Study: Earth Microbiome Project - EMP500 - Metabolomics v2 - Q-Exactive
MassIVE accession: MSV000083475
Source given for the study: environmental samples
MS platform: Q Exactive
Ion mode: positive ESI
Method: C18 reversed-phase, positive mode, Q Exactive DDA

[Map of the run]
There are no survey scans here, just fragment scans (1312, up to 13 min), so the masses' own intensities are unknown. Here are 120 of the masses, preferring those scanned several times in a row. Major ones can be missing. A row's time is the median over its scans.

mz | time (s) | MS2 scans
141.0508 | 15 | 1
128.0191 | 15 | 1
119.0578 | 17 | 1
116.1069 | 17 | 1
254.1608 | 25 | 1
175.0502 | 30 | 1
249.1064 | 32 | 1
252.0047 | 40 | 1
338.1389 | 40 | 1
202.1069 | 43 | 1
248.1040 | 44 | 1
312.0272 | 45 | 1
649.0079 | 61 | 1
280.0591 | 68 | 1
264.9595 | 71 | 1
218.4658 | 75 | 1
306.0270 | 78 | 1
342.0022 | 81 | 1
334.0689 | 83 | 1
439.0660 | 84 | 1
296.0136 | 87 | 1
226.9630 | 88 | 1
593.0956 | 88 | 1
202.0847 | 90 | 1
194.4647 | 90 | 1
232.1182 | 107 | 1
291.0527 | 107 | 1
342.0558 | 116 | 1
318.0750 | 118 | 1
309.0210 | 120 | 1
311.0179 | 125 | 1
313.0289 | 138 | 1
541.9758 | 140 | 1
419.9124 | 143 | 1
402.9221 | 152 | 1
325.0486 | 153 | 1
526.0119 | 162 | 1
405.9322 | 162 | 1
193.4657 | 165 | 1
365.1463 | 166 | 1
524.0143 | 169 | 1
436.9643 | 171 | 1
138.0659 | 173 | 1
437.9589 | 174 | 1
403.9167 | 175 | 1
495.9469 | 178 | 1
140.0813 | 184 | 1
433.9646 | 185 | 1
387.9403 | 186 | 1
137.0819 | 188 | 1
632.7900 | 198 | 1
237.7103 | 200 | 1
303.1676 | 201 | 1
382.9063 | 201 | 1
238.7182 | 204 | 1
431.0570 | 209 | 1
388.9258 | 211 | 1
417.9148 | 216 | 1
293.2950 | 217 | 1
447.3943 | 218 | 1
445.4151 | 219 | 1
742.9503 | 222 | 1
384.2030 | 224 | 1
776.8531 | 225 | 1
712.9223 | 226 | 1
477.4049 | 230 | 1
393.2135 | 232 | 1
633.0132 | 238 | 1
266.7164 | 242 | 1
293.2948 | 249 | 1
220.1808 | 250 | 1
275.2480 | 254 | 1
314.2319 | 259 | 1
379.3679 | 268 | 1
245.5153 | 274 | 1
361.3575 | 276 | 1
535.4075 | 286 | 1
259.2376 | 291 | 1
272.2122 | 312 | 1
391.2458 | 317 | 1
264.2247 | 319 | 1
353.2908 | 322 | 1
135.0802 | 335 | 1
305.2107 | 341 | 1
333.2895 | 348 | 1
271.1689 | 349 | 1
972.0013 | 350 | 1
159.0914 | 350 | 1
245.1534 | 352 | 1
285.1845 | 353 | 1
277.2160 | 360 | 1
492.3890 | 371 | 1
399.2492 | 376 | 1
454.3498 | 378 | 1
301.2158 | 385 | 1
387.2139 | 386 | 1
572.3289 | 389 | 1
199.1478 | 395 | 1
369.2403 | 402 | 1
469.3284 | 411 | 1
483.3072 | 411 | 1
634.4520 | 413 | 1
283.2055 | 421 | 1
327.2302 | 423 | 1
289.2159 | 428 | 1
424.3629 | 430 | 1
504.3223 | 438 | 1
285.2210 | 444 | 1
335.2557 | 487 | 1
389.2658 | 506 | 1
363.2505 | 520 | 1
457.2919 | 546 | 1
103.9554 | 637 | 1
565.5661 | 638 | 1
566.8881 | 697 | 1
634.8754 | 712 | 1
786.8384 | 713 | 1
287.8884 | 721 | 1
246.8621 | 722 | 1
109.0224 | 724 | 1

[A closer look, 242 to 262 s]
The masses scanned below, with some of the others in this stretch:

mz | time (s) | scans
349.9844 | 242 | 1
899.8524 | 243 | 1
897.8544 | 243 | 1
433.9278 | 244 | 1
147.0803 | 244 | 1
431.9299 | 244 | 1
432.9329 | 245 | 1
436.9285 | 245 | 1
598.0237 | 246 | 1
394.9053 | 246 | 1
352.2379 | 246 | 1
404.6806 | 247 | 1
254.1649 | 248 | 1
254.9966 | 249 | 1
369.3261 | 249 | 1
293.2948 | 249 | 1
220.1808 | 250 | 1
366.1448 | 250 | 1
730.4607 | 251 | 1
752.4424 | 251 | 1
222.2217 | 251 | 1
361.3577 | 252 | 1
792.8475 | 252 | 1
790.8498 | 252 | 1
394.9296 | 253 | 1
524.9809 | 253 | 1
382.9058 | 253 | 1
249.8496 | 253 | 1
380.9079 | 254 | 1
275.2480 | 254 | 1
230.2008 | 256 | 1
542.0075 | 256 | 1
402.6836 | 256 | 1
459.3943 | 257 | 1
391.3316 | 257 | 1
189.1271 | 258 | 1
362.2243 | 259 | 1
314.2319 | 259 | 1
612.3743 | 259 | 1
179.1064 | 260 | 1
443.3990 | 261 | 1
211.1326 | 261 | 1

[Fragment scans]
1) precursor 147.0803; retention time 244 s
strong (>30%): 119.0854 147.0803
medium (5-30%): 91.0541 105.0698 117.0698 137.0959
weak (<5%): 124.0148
The ion is C10H11O+. (p = 1.00).
Peaks: 91.0541: C7H7+ (loss of C3H4O) | 105.0698: C8H9+ (loss of C2H2O) | 117.0698: C9H9+ (loss of CH2O) | 119.0854: C9H11+ (loss of CO) | 147.0803: C10H11O+ precursor

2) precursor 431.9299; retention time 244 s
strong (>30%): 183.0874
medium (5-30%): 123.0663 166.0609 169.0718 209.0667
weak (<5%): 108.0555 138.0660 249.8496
Small ions: 169.0718 C6H9N4O2+, 123.0663 C5H7N4+.

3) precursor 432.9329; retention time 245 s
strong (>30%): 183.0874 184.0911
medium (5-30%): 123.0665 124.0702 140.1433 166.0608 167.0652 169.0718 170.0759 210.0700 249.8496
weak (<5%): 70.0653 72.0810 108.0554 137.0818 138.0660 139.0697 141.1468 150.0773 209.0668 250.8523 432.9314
Tentative composition C13H15Br2N4OS+.

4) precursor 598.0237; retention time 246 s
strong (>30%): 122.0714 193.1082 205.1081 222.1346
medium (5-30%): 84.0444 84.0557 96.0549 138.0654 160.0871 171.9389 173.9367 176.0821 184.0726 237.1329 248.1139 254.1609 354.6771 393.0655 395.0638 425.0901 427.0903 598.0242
Small ions: 160.0871 C9H10N3+, 122.0714 C6H8N3+, 84.0557 C3H6N3+, 84.0444 C4H6NO+.

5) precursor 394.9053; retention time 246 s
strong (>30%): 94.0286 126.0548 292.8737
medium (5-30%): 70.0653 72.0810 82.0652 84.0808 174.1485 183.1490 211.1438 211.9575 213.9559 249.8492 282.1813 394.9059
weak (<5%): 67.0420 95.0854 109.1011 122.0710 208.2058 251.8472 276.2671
Small ions: 174.1485 C9H20NO2+, 126.0548 C6H8NO2+, 94.0286 C5H4NO+, 84.0808 C5H10N+, 82.0652 C5H8N+, 72.0810 C4H10N+, 70.0653 C4H8N+.

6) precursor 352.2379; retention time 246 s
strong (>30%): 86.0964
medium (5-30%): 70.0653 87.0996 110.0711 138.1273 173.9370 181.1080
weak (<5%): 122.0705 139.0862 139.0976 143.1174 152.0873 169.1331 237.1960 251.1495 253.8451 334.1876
Tentative composition C22H30N3O+. (p = 0.56).
Peaks: 70.0653: C4H8N+ | 86.0964: C5H12N+ | 110.0711: C5H8N3+ | 138.1273: C9H16N+

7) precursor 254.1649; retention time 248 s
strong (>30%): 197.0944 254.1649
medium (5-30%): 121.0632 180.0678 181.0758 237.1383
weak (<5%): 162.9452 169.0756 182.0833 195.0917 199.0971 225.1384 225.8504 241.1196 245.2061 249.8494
Ion C16H20N3+, likely [M+H]+ of C16H19N3; structure open. (p = 0.94).
Peaks: 121.0632: C6H7N3+• | 180.0678: C12H8N2+• | 181.0758: C12H9N2+ (loss of C4H11N) | 197.0944: C12H11N3+• | 225.1384: C15H17N2+ (loss of CH3N) | 237.1383: C16H17N2+ (loss of NH3) | 254.1649: C16H20N3+ precursor

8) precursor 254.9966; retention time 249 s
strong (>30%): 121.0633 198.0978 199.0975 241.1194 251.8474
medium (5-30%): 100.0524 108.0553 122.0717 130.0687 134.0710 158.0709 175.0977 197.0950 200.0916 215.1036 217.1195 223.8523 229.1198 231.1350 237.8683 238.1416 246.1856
Not annotated.

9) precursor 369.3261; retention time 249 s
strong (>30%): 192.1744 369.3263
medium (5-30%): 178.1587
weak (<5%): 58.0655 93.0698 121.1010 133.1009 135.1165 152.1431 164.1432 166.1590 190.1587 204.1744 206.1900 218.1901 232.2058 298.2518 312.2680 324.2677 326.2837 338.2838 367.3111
Ion C25H41N2+, likely [M+H]+ of C25H40N2; structure open. (p = 0.75).
Peaks: 121.1010: C9H13+ | 164.1432: C11H18N+ | 178.1587: C12H20N+ | 190.1587: C13H20N+ | 192.1744: C13H22N+ | 204.1744: C14H22N+ | 206.1900: C14H24N+ | 218.1901: C15H24N+ | 312.2680: C22H34N+ (loss of C3H7N) | 324.2677: C23H34N+ (loss of C2H7N) | 326.2837: C23H36N+ (loss of C2H5N) | 338.2838: C24H36N+ (loss of CH5N) | 369.3263: C25H41N2+ precursor

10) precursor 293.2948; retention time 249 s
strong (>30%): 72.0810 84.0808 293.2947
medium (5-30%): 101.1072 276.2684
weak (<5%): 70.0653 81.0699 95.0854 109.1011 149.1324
[M+H]+ of C19H36N2; best candidate, uncertain: CC(C)=CCCC(C)=CCCC(C)=CCNCCCCN. (p = 0.65).
Peaks: 72.0810: C4H10N+ | 81.0699: C6H9+ | 84.0808: C5H10N+ | 101.1072: C5H13N2+ | 276.2684: C19H34N+ (loss of NH3) | 293.2947: C19H37N2+ precursor
Possible structures for C19H36N2 [M+H]+ (probability): 0.65 CC(C)=CCCC(C)=CCCC(C)=CCNCCCCN | 0.35 something else

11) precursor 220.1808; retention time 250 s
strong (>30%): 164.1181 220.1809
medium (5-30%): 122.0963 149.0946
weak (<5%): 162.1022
The ion is C13H22N3+. (p = 0.97).
Peaks: 122.0963: C8H12N+ (loss of C5H10N2) | 149.0946: C8H11N3+• | 164.1181: C9H14N3+ (loss of C4H8) | 220.1809: C13H22N3+ precursor

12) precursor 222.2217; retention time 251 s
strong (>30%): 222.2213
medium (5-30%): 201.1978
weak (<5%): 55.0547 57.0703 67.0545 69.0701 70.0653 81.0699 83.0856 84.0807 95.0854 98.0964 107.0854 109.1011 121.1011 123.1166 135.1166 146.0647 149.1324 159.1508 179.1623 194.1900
Ion C15H28N+, likely [M+H]+ of C15H27N; structure open. (p = 0.85).
Peaks: 55.0547: C4H7+ | 57.0703: C4H9+ | 67.0545: C5H7+ | 69.0701: C5H9+ | 70.0653: C4H8N+ | 81.0699: C6H9+ | 83.0856: C6H11+ | 84.0807: C5H10N+ | 95.0854: C7H11+ | 98.0964: C6H12N+ | 107.0854: C8H11+ | 109.1011: C8H13+ | 121.1011: C9H13+ | 123.1166: C9H15+ (loss of C6H13N) | 135.1166: C10H15+ (loss of C5H13N) | 149.1324: C11H17+ (loss of C4H11N) | 194.1900: C13H24N+ (loss of C2H4) | 222.2213: C15H28N+ precursor

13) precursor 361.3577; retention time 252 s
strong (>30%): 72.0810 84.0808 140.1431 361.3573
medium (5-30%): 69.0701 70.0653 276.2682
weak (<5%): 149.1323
The ion is C24H45N2+. (p = 1.00).
Peaks: 69.0701: C5H9+ | 70.0653: C4H8N+ | 72.0810: C4H10N+ | 84.0808: C5H10N+ | 140.1431: C9H18N+ | 276.2682: C19H34N+ (loss of C5H11N) | 361.3573: C24H45N2+ precursor

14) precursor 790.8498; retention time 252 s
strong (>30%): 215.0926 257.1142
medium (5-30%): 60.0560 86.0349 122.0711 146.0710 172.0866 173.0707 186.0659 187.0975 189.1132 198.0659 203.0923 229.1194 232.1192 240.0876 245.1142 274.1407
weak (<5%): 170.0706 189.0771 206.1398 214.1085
Small ions: 172.0866 C10H10N3+, 146.0710 C8H8N3+, 122.0711 C6H8N3+.

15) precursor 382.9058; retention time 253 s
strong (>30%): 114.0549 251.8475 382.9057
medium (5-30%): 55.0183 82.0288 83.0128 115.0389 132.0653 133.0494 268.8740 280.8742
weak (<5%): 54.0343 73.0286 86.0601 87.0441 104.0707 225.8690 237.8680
Small ions: 133.0494 C5H9O4+, 132.0653 C5H10NO3+, 115.0389 C5H7O3+, 114.0549 C5H8NO2+, 83.0128 C4H3O2+, 82.0288 C4H4NO+.

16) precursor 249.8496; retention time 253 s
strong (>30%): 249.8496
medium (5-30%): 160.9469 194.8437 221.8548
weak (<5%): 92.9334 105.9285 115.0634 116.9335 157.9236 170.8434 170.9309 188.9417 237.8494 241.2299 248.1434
The ion is C5H2Br2NO+. (p = 0.98).
Peaks: 116.9335: C3H2Br+ | 157.9236: C4HBrNO+ (loss of CHBr) | 194.8437: C3HBr2+ (loss of C2HNO) | 221.8548: C4H2Br2N+ (loss of CO) | 249.8496: C5H2Br2NO+ precursor
Possible structures for C5H3Br2NO2 [M+H-H2O]+ (probability): 0.19 4,5-dibromo-1H-pyrrole-2-carboxylic acid, O=C(O)c1cc(Br)c(Br)[nH]1 | 0.81 something else

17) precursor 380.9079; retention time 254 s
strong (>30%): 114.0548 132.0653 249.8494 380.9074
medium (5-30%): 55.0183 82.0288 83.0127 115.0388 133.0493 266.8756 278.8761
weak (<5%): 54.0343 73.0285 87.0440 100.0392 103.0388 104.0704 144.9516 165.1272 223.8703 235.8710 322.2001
Small ions: 133.0493 C5H9O4+, 132.0653 C5H10NO3+, 115.0388 C5H7O3+, 114.0548 C5H8NO2+, 83.0127 C4H3O2+, 82.0288 C4H4NO+.

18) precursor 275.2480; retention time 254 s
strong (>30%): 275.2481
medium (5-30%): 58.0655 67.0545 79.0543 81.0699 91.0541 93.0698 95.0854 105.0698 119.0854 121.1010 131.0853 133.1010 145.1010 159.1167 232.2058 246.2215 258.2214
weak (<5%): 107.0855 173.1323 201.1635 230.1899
Ion C18H31N2+, likely [M+H]+ of C18H30N2; structure open. (p = 0.83).
Peaks: 58.0655: C3H8N+ | 67.0545: C5H7+ | 79.0543: C6H7+ | 81.0699: C6H9+ | 91.0541: C7H7+ | 93.0698: C7H9+ | 95.0854: C7H11+ | 105.0698: C8H9+ | 107.0855: C8H11+ | 119.0854: C9H11+ | 121.1010: C9H13+ | 131.0853: C10H11+ | 133.1010: C10H13+ | 145.1010: C11H13+ | 159.1167: C12H15+ | 173.1323: C13H17+ | 201.1635: C15H21+ (loss of C3H10N2) | 230.1899: C16H24N+ (loss of C2H7N) | 232.2058: C16H26N+ (loss of C2H5N) | 246.2215: C17H28N+ (loss of CH3N) | 258.2214: C18H28N+ (loss of NH3) | 275.2481: C18H31N2+ precursor

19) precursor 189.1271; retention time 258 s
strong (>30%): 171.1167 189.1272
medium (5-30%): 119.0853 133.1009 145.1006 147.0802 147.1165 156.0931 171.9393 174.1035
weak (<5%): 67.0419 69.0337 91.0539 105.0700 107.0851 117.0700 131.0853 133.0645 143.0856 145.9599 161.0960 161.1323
The ion is C13H17O+. (p = 1.00).
Peaks: 69.0337: C4H5O+ | 91.0539: C7H7+ (loss of C6H10O) | 105.0700: C8H9+ (loss of C5H8O) | 117.0700: C9H9+ (loss of C4H8O) | 119.0853: C9H11+ (loss of C4H6O) | 131.0853: C10H11+ (loss of C3H6O) | 133.1009: C10H13+ (loss of C3H4O) | 143.0856: C11H11+ (loss of C2H6O) | 145.1006: C11H13+ (loss of C2H4O) | 147.0802: C10H11O+ (loss of C3H6) | 147.1165: C11H15+ (loss of C2H2O) | 156.0931: C12H12+• | 161.0960: C11H13O+ (loss of C2H4) | 161.1323: C12H17+ (loss of CO) | 171.1167: C13H15+ (loss of H2O) | 174.1035: C12H14O+• | 189.1272: C13H17O+ precursor

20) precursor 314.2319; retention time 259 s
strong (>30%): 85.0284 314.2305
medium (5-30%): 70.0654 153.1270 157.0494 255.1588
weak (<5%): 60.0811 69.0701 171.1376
Fragments are those of a acylcarnitine. Mass fits CAR 10:1, C17H31NO4, as [M+H]+. Double-bond position and branching are not determined.
Peaks: 60.0811: C3H10N+ | 69.0701: C5H9+ | 70.0654: C4H8N+ | 85.0284: C4H5O2+ | 153.1270: C10H17O+ | 157.0494: C7H9O4+ | 255.1588: C14H23O4+ (loss of C3H9N) | 314.2305: C17H32NO4+ precursor

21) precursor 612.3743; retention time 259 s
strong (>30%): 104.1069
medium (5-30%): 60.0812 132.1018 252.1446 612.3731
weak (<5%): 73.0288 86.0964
Formula candidates: C32H54NO10+ 0.74. Small ions: 132.1018 C6H14NO2+, 104.1069 C5H14NO+, 60.0812 C3H10N+. Commonly read as 104.1069 (choline), though other structures fit.

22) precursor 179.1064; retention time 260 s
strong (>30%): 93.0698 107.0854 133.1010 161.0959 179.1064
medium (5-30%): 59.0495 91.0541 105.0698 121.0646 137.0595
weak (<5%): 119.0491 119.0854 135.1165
The ion is C11H15O2+. (p = 1.00).
Peaks: 59.0495: C3H7O+ | 91.0541: C7H7+ (loss of C4H8O2) | 93.0698: C7H9+ (loss of C4H6O2) | 105.0698: C8H9+ (loss of C3H6O2) | 107.0854: C8H11+ (loss of C3H4O2) | 119.0854: C9H11+ (loss of C2H4O2) | 121.0646: C8H9O+ (loss of C3H6O) | 133.1010: C10H13+ (loss of CH2O2) | 135.1165: C10H15+ (loss of CO2) | 137.0595: C8H9O2+ (loss of C3H6) | 161.0959: C11H13O+ (loss of H2O) | 179.1064: C11H15O2+ precursor

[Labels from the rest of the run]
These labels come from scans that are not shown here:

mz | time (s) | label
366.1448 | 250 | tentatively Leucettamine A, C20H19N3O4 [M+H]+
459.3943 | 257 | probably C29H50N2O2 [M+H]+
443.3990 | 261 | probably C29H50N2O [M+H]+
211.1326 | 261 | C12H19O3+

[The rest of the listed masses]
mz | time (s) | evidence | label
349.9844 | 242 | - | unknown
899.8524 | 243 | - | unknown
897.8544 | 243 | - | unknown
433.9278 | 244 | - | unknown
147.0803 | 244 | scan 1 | C10H11O+
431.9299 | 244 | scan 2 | unknown
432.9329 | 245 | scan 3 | tentatively C13H15Br2N4OS+
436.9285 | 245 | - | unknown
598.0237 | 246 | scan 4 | unknown
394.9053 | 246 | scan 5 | unknown
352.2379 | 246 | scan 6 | tentatively C22H30N3O+
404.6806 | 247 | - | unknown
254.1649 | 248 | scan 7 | probably C16H19N3 [M+H]+
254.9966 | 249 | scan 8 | unknown
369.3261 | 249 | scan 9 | probably C25H40N2 [M+H]+
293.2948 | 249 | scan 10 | tentatively CC(C)=CCCC(C)=CCCC(C)=CCNCCCCN, C19H36N2 [M+H]+
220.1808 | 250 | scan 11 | C13H22N3+
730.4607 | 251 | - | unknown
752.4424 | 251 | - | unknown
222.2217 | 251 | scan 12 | probably C15H27N [M+H]+
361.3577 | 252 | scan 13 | C24H45N2+
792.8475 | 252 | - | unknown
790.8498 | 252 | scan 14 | unknown
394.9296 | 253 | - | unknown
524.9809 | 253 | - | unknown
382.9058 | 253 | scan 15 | unknown
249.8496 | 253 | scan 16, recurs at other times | C5H2Br2NO+ (perhaps background, or a peak's tail)
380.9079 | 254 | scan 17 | unknown
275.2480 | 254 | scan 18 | probably C18H30N2 [M+H]+
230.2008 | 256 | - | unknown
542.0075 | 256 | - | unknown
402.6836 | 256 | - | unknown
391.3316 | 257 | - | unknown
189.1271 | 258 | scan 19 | C13H17O+
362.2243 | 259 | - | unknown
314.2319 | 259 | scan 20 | CAR 10:1, C17H31NO4 [M+H]+
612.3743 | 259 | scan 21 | unknown
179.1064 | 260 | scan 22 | C11H15O2+